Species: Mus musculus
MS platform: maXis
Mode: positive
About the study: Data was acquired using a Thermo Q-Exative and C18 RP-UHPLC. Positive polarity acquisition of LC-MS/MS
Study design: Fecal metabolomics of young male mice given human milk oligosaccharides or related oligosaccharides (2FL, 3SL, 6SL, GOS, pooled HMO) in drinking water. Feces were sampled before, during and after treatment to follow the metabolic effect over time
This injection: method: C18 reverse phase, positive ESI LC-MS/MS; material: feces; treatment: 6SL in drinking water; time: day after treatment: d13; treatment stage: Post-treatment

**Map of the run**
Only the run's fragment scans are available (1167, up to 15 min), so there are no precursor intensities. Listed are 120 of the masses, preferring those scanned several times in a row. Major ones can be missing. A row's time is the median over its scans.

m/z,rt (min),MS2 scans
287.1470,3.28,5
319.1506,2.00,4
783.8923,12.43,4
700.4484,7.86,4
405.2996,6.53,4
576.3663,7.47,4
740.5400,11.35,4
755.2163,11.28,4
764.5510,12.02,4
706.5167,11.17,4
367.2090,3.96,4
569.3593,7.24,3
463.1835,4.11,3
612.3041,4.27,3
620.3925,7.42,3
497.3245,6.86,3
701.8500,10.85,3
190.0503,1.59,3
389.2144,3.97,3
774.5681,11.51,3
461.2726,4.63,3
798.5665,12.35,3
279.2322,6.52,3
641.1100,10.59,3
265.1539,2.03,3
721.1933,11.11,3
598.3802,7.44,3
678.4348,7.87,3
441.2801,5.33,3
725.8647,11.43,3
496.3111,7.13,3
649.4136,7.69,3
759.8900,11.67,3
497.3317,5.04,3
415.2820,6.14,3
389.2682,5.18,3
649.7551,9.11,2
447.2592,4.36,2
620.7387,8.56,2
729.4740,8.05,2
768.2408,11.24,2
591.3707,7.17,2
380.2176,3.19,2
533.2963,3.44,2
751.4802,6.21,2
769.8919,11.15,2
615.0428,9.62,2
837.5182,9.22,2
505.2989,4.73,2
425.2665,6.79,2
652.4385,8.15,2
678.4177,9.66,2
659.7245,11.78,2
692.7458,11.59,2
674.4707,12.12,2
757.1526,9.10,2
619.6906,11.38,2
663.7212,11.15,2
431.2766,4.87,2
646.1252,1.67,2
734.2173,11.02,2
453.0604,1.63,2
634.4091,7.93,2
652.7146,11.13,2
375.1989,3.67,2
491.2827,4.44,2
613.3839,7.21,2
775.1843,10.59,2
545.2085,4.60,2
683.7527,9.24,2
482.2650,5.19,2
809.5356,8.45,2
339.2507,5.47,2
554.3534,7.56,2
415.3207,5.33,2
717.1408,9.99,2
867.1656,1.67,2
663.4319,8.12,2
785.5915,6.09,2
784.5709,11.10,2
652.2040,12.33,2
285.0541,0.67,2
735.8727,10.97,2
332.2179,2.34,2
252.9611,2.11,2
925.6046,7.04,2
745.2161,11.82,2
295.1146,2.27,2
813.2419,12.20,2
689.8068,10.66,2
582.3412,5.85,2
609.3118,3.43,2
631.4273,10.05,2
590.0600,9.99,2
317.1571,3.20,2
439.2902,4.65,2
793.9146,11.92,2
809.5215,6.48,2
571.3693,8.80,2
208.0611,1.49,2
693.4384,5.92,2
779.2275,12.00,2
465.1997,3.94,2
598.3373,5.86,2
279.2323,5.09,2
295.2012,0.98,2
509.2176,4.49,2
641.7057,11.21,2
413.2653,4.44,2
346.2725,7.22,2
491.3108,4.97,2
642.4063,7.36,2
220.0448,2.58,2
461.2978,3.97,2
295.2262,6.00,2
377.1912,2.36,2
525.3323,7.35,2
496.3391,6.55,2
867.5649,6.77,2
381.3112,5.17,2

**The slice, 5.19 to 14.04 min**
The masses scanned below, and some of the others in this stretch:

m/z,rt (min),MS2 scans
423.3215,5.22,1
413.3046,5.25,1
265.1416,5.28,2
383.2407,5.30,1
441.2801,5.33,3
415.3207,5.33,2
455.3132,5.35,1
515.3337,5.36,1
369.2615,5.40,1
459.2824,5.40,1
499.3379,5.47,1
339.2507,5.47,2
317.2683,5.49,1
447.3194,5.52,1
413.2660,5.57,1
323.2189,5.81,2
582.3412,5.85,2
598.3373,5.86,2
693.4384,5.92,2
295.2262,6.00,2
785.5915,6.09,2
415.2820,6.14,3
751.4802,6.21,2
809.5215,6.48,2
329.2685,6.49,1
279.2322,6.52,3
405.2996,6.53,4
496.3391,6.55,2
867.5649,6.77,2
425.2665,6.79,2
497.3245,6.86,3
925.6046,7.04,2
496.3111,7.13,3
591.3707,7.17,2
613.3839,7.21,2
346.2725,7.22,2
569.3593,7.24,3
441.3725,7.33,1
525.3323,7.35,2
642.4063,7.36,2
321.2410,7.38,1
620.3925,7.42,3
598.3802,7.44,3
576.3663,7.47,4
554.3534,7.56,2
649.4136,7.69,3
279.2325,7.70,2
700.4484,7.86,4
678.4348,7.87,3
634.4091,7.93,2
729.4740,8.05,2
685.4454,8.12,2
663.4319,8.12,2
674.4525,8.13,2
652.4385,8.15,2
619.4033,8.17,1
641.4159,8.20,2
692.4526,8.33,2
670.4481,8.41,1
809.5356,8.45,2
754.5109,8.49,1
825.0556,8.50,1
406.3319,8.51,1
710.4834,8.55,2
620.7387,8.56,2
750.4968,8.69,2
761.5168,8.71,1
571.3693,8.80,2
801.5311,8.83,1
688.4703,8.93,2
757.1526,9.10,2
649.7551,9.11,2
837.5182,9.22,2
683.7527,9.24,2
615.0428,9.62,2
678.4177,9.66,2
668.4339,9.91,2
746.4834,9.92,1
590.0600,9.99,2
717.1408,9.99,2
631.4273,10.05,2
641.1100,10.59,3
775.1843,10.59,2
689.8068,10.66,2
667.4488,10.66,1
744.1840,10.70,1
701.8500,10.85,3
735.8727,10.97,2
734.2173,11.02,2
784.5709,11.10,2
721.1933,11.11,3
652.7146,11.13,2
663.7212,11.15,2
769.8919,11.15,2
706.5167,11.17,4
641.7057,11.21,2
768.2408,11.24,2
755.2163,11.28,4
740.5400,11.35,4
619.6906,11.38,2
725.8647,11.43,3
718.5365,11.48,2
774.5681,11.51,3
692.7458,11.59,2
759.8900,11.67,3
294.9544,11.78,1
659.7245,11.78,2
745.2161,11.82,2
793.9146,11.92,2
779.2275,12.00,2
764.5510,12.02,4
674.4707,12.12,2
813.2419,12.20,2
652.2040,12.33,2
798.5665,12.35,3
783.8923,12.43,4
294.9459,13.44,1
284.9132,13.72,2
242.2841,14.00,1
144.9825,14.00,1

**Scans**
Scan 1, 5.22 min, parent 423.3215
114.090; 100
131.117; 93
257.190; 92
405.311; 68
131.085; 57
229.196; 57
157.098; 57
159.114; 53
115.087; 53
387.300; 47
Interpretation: Ion C24H43N2O4+, likely [M+H]+ of C24H42N2O4; structure open. This scan alone may not settle the call. Confidence 0.73.
Peaks: 115.087: C5H11N2O+; 131.085: C10H11+; 131.117: C6H15N2O+; 157.098: C7H13N2O2+; 387.300: C24H39N2O2+; 405.311: C24H41N2O3+

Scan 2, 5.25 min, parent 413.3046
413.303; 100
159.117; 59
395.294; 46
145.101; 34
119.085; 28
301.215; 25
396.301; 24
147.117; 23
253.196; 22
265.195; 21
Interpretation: The ion is C27H41O3+. Confidence 0.96.
Peaks: 119.085: C9H11+; 145.101: C11H13+; 147.117: C11H15+; 159.117: C12H15+; 253.196: C19H25+; 265.195: C20H25+; 301.215: C20H29O2+; 395.294: C27H39O2+; 396.301: C27H40O2+•

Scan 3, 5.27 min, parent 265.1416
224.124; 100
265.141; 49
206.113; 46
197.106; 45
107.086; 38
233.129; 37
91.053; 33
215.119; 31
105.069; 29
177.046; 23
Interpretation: Ion formula probably C15H21O4+. This scan alone may not settle the call. Some main peaks are unassigned, so the spectrum may be mixed.

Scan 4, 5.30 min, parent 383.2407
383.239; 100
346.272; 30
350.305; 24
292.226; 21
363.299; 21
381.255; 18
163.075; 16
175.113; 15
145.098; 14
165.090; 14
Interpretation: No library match. No formula scored well.

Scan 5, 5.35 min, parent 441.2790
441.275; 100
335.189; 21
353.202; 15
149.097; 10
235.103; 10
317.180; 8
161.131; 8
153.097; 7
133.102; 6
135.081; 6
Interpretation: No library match. No formula scored well. Fragments with one fitting formula: 133.102 C10H13+.

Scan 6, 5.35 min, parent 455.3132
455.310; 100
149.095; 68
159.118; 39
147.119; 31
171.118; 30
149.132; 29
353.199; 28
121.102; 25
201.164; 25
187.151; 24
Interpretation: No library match. No formula scored well. Fragments with one fitting formula: 171.118 C13H15+, 149.132 C11H17+, 121.102 C9H13+.

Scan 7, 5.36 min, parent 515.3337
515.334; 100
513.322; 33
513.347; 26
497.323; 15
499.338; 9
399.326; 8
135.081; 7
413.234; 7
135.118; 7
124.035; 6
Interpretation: Ion formula probably C26H47N2O8+. This scan alone may not settle the call.

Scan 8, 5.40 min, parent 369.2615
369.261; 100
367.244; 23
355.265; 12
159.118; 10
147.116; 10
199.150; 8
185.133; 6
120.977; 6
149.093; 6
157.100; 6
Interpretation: Ion formula probably C21H37O5+. This scan alone may not settle the call.

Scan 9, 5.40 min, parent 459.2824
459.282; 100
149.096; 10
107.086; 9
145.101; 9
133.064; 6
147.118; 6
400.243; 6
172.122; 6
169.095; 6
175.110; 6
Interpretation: Ion formula probably C24H40N2NaO5+. This ion alone may not settle the call.

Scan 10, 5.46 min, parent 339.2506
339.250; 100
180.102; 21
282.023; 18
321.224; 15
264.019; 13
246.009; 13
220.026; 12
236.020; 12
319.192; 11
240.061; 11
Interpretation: Ion formula probably C20H35O4+. This scan alone may not settle the call. Some main peaks are unassigned, so the spectrum may be mixed.

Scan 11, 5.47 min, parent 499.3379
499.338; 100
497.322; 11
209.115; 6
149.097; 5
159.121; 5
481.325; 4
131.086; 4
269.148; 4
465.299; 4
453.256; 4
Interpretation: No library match. No formula scored well. Fragments with one fitting formula: 149.097 C10H13O+, 131.086 C10H11+.

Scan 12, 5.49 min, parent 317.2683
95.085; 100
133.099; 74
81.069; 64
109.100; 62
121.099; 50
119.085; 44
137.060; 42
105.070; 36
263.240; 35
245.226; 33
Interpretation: The ion is C18H37O4+.

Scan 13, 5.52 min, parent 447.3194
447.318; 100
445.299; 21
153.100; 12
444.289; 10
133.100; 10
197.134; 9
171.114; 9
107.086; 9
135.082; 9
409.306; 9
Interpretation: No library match. No formula scored well. Fragments with one fitting formula: 107.086 C8H11+.

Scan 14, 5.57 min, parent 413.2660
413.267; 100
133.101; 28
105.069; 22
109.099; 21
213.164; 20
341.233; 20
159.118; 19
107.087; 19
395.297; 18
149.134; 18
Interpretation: Ion C24H38NaO4+, likely [M+Na]+ of C24H38O4; structure open. Confidence 0.84. Likely class: Steroids and steroid derivatives.
Peaks: 105.069: C8H9+; 133.101: C10H13+; 159.118: C12H15+; 213.164: C16H21+; 413.267: C24H38NaO4+ (precursor)
Structure candidates for C24H38O4 [M+Na]+, most likely first: Apocholic acid, CC(CCC(=O)O)C1CCC2=C3CCC4CC(O)CCC4(C)C3CC(O)C21C: 0.25; not listed: 0.75

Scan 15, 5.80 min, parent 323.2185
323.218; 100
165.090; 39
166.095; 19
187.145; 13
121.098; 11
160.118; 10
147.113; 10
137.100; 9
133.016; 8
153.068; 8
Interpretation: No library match. No formula scored well.

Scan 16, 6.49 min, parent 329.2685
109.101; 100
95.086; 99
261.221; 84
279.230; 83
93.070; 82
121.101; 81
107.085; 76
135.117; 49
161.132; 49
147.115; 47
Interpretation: Level 3: related to the [M+H]+ ion of 8-hydroxy-8-(3-octyloxiran-2-yl)octanoic acid, CCCCCCCCC1OC1C(O)CCCCCCC(=O)O, with +CH2 (+14.0157 Da). Formula C19H36O4, [M+H]+. The scaffold is a hypothesis.
Peaks: 93.070: C7H9+; 95.086: C7H11+; 107.085: C8H11+; 109.101: C8H13+; 121.101: C9H13+; 135.117: C10H15+; 161.132: C12H17+; 261.221: C18H29O+; 279.230: C18H31O2+

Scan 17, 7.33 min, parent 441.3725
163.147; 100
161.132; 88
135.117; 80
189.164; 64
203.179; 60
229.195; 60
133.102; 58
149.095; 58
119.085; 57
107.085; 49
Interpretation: C30H48O2, [M+H]+: Soyaspongenol C or an isomer (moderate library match). CC1(C)C=CC2(C)CCC3(C)C(=CCC4C5(C)CCC(O)C(C)(CO)C5CCC43C)C2C1. Class: Lipids and lipid-like molecules / Prenol lipids.
Peaks: 107.085: C8H11+; 119.085: C9H11+; 133.102: C10H13+; 135.117: C10H15+; 161.132: C12H17+; 163.147: C12H19+; 189.164: C14H21+; 203.179: C15H23+; 229.195: C17H25+

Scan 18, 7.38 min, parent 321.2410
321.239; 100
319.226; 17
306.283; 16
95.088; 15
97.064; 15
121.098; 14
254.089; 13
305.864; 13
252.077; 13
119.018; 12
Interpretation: Ion formula probably C18H34NaO3+. This ion alone may not settle the call. Some main peaks are unassigned, so the spectrum may be mixed.

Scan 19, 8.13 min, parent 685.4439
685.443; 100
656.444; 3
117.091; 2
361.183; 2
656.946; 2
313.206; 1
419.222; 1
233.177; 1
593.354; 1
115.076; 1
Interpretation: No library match. No formula scored well. Fragments with one fitting formula: 117.091 C6H13O2+, 115.076 C6H11O2+.

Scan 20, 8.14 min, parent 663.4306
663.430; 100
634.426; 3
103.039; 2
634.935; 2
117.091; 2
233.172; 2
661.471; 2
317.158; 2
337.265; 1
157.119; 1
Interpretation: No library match. No formula scored well. Fragments with one fitting formula: 103.039 C4H7O3+.

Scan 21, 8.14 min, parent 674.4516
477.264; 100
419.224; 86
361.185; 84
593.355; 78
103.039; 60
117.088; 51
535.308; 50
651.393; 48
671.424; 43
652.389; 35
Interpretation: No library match. No formula scored well. Fragments with one fitting formula: 103.039 C4H7O3+.

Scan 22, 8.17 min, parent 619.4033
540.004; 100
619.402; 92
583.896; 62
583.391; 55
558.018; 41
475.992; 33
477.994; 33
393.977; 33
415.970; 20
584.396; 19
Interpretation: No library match. No formula scored well.

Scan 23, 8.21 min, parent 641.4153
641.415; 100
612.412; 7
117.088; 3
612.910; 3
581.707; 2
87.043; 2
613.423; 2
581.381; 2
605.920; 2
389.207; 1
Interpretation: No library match. No formula scored well. Losses from the precursor: CO to 613.423. Fragments with one fitting formula: 87.043 C4H7O2+.

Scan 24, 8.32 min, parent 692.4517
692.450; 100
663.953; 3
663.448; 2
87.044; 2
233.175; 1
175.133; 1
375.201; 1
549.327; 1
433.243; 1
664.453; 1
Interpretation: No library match. No formula scored well. Fragments with one fitting formula: 87.044 C4H7O2+.

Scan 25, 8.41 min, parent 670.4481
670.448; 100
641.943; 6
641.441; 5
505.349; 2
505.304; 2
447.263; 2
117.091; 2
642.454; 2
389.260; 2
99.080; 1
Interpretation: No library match. No formula scored well. Losses from the precursor: CO to 642.454. Fragments with one fitting formula: 117.091 C6H13O2+.

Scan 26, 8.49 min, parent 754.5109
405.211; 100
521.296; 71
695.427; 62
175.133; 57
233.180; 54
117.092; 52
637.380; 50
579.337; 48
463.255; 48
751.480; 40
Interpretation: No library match. No formula scored well. Fragments with one fitting formula: 117.092 C6H13O2+.

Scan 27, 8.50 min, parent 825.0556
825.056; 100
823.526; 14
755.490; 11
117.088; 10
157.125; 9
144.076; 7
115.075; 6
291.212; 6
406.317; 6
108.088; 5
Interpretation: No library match. No formula scored well. Fragments with one fitting formula: 144.076 C5H10N3O2+.

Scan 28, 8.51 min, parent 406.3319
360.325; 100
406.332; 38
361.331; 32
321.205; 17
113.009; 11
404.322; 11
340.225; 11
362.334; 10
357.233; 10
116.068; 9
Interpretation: The ion is C25H44NO3+. Confidence 0.90.
Peaks: 360.325: C24H42NO+; 406.332: C25H44NO3+ (precursor)

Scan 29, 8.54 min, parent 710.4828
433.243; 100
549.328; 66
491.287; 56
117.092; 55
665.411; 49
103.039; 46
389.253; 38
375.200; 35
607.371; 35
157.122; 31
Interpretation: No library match. No formula scored well. Fragments with one fitting formula: 117.092 C6H13O2+, 103.039 C4H7O3+.

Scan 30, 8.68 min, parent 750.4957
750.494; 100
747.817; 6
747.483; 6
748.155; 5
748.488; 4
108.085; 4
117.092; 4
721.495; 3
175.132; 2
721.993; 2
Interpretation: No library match. No formula scored well. Fragments with one fitting formula: 117.092 C6H13O2+.

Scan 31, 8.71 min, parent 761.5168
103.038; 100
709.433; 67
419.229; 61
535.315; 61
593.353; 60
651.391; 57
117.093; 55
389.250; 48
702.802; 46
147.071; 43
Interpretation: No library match. No formula scored well. Fragments with one fitting formula: 103.038 C4H7O3+.

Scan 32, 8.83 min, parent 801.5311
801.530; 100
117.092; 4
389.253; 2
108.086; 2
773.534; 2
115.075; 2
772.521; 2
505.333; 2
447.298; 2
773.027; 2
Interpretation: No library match. No formula scored well. Losses from the precursor: CO to 773.534. Fragments with one fitting formula: 117.092 C6H13O2+.

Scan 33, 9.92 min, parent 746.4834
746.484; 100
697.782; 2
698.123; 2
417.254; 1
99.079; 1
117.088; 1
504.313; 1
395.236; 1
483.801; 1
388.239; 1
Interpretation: Ion formula probably C42H68NO10+.

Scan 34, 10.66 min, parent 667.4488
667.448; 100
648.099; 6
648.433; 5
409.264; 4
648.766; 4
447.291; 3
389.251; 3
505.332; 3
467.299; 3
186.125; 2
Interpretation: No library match. No formula scored well.

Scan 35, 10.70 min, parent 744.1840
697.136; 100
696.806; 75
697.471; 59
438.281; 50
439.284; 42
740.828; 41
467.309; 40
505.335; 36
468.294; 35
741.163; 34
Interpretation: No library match. No formula scored well.

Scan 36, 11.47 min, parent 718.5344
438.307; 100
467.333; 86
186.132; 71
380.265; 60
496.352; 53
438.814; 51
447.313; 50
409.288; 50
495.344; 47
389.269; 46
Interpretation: Ion formula probably C39H77NO8P+. This scan alone may not settle the call.

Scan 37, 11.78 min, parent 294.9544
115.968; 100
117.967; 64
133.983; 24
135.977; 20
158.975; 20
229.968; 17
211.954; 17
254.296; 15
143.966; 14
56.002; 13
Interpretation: Reads as inorganic or metal-containing ion. Confidence 0.65.

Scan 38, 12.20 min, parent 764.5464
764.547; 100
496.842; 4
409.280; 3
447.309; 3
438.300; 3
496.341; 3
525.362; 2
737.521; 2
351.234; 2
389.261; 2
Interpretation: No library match. No formula scored well.

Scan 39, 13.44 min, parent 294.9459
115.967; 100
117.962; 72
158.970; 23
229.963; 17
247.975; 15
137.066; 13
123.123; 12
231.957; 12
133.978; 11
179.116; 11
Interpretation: Reads as inorganic or metal-containing ion. Confidence 0.65.

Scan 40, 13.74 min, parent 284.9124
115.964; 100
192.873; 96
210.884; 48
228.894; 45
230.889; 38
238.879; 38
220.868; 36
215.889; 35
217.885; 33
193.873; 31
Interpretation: Reads as inorganic or metal-containing ion. Confidence 0.80.

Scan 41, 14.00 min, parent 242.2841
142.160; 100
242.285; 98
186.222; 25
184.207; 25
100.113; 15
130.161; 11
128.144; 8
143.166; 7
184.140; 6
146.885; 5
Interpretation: The ion is C16H36N+. This scan alone may not settle the call.

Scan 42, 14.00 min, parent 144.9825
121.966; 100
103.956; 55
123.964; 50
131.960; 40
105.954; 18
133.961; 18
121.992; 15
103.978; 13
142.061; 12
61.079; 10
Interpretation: Reads as inorganic or metal-containing ion. Confidence 0.80.

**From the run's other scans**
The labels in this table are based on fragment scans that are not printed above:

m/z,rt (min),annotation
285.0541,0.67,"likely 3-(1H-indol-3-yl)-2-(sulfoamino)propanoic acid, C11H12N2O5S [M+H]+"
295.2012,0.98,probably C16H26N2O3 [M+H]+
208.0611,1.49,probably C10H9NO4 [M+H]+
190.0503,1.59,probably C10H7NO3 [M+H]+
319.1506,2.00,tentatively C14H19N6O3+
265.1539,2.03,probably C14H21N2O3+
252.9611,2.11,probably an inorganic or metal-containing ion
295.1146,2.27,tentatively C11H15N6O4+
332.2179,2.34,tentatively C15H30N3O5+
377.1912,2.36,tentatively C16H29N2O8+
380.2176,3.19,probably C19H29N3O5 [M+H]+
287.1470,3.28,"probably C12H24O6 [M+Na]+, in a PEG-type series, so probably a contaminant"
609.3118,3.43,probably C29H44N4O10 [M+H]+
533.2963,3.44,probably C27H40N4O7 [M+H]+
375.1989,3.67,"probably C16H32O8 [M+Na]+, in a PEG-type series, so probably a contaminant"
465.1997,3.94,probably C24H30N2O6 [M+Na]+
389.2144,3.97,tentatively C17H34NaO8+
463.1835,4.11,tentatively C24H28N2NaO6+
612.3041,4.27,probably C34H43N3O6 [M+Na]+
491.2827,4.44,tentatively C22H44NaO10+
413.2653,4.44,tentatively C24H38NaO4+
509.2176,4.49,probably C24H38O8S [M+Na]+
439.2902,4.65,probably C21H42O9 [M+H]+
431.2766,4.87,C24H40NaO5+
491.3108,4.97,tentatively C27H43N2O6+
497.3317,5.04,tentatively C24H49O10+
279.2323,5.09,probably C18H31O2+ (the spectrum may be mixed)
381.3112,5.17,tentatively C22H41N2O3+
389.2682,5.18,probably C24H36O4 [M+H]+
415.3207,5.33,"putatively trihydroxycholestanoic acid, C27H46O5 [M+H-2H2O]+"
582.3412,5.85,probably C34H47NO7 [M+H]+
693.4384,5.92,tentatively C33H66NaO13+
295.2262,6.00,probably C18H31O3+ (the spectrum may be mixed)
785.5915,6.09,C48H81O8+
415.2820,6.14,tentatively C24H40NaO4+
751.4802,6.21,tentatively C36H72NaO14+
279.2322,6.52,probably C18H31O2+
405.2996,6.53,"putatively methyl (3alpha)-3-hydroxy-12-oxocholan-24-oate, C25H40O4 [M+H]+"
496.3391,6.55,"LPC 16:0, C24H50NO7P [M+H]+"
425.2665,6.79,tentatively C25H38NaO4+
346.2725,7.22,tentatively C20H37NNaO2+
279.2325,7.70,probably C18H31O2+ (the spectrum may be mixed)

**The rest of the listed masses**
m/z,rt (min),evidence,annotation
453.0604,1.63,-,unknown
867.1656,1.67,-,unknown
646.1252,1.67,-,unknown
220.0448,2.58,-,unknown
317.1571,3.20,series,"likely a PEG-type polymer or detergent, one of a series 44.026 Da apart in neutral mass"
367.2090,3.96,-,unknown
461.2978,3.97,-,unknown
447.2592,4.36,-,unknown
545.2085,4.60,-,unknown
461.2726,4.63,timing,probably [M+Na]+ of the molecule that gives 439.2902 (C21H42O9)
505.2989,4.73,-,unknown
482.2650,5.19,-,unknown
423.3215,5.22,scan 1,probably C24H42N2O4 [M+H]+
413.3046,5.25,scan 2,C27H41O3+
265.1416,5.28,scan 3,tentatively C15H21O4+ (the spectrum may be mixed)
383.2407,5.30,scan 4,unknown
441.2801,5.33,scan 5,unknown
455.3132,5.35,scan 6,unknown
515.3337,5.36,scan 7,tentatively C26H47N2O8+
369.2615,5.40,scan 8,tentatively C21H37O5+
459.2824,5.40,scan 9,tentatively C24H40N2NaO5+
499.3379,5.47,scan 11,unknown
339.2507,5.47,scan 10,tentatively C20H35O4+ (the spectrum may be mixed)
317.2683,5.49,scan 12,probably C18H37O4+
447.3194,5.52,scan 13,unknown
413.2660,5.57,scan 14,probably C24H38O4 [M+Na]+
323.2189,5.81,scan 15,unknown
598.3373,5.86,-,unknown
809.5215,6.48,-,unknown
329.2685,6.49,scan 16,probably C19H36O4 [M+H]+
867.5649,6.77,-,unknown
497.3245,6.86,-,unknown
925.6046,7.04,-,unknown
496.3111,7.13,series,"likely a PEG-type polymer or detergent, one of a series 44.026 Da apart in neutral mass"
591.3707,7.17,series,"likely a PEG-type polymer or detergent, one of a series 44.026 Da apart in neutral mass"
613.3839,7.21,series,"likely a PEG-type polymer or detergent, one of a series 44.026 Da apart in neutral mass"
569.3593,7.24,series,"likely a PEG-type polymer or detergent, one of a series 44.026 Da apart in neutral mass"
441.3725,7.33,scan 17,"tentatively Soyaspongenol C or an isomer, C30H48O2 [M+H]+"
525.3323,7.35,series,"likely a PEG-type polymer or detergent, one of a series 44.026 Da apart in neutral mass"
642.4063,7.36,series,"likely a PEG-type polymer or detergent, one of a series 44.026 Da apart in neutral mass"
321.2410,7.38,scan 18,tentatively C18H34NaO3+ (the spectrum may be mixed)
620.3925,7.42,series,"likely a PEG-type polymer or detergent, one of a series 44.026 Da apart in neutral mass"
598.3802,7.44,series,"likely a PEG-type polymer or detergent, one of a series 44.026 Da apart in neutral mass"
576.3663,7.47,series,"likely a PEG-type polymer or detergent, one of a series 44.026 Da apart in neutral mass"
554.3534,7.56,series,"likely a PEG-type polymer or detergent, one of a series 44.026 Da apart in neutral mass"
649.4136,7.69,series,"likely a PEG-type polymer or detergent, one of a series 44.026 Da apart in neutral mass"
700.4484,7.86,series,"likely a PEG-type polymer or detergent, one of a series 44.026 Da apart in neutral mass"
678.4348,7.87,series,"likely a PEG-type polymer or detergent, one of a series 44.026 Da apart in neutral mass"
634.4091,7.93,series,"likely a PEG-type polymer or detergent, one of a series 44.026 Da apart in neutral mass"
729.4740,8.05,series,"likely a PEG-type polymer or detergent, one of a series 44.026 Da apart in neutral mass"
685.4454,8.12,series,"likely a PEG-type polymer or detergent, one of a series 44.026 Da apart in neutral mass"
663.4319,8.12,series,"likely a PEG-type polymer or detergent, one of a series 44.026 Da apart in neutral mass"
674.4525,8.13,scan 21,unknown
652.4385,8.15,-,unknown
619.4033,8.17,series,"likely a PEG-type polymer or detergent, one of a series 44.026 Da apart in neutral mass"
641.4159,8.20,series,"likely a PEG-type polymer or detergent, one of a series 44.026 Da apart in neutral mass"
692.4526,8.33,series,"likely a PEG-type polymer or detergent, one of a series 44.026 Da apart in neutral mass"
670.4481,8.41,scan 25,unknown
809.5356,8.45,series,"likely a PEG-type polymer or detergent, one of a series 44.026 Da apart in neutral mass"
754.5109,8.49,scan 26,unknown
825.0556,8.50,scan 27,unknown
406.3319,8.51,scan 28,C25H44NO3+
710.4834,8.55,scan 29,unknown
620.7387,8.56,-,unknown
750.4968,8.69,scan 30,unknown
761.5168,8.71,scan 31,unknown
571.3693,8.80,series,"likely a PEG-type polymer or detergent, one of a series 44.026 Da apart in neutral mass"
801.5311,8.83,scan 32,unknown
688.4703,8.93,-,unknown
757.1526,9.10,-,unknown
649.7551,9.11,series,"likely a PEG-type polymer or detergent, one of a series 44.026 Da apart in neutral mass"
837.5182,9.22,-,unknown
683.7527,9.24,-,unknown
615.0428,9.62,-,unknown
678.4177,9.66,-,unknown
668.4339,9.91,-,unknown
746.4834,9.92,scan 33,tentatively C42H68NO10+
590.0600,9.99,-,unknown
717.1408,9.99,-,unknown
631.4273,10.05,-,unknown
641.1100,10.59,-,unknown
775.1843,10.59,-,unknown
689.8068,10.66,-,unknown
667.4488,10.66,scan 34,unknown
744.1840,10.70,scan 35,unknown
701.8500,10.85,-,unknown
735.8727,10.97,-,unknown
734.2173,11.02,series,"likely a PEG-type polymer or detergent, one of a series 44.026 Da apart in neutral mass"
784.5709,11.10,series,"likely a PEG-type polymer or detergent, one of a series 44.026 Da apart in neutral mass"
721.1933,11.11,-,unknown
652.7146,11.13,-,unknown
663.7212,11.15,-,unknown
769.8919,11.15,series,"likely a PEG-type polymer or detergent, one of a series 44.026 Da apart in neutral mass"
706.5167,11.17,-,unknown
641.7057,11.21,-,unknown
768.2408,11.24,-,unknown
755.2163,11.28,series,"likely a PEG-type polymer or detergent, one of a series 44.026 Da apart in neutral mass"
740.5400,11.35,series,"likely a PEG-type polymer or detergent, one of a series 44.026 Da apart in neutral mass"
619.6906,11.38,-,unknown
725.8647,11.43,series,"likely a PEG-type polymer or detergent, one of a series 44.026 Da apart in neutral mass"
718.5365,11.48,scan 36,tentatively C39H77NO8P+
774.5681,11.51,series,"likely a PEG-type polymer or detergent, one of a series 44.026 Da apart in neutral mass"
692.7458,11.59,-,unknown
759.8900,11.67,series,"likely a PEG-type polymer or detergent, one of a series 44.026 Da apart in neutral mass"
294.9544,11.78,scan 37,probably an inorganic or metal-containing ion
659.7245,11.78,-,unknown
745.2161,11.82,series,"likely a PEG-type polymer or detergent, one of a series 44.026 Da apart in neutral mass"
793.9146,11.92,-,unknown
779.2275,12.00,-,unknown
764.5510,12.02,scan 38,unknown
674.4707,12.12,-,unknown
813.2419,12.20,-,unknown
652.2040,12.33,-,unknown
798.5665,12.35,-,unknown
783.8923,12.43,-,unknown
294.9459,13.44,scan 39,probably an inorganic or metal-containing ion
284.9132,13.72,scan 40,probably an inorganic or metal-containing ion
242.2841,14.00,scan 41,probably C16H36N+
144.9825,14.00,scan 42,probably an inorganic or metal-containing ion

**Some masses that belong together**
- At 4.65 min, 2 masses probably come from one molecule, C21H42O9: 439.2902 [M+H]+ and 461.2726 [M+Na]+.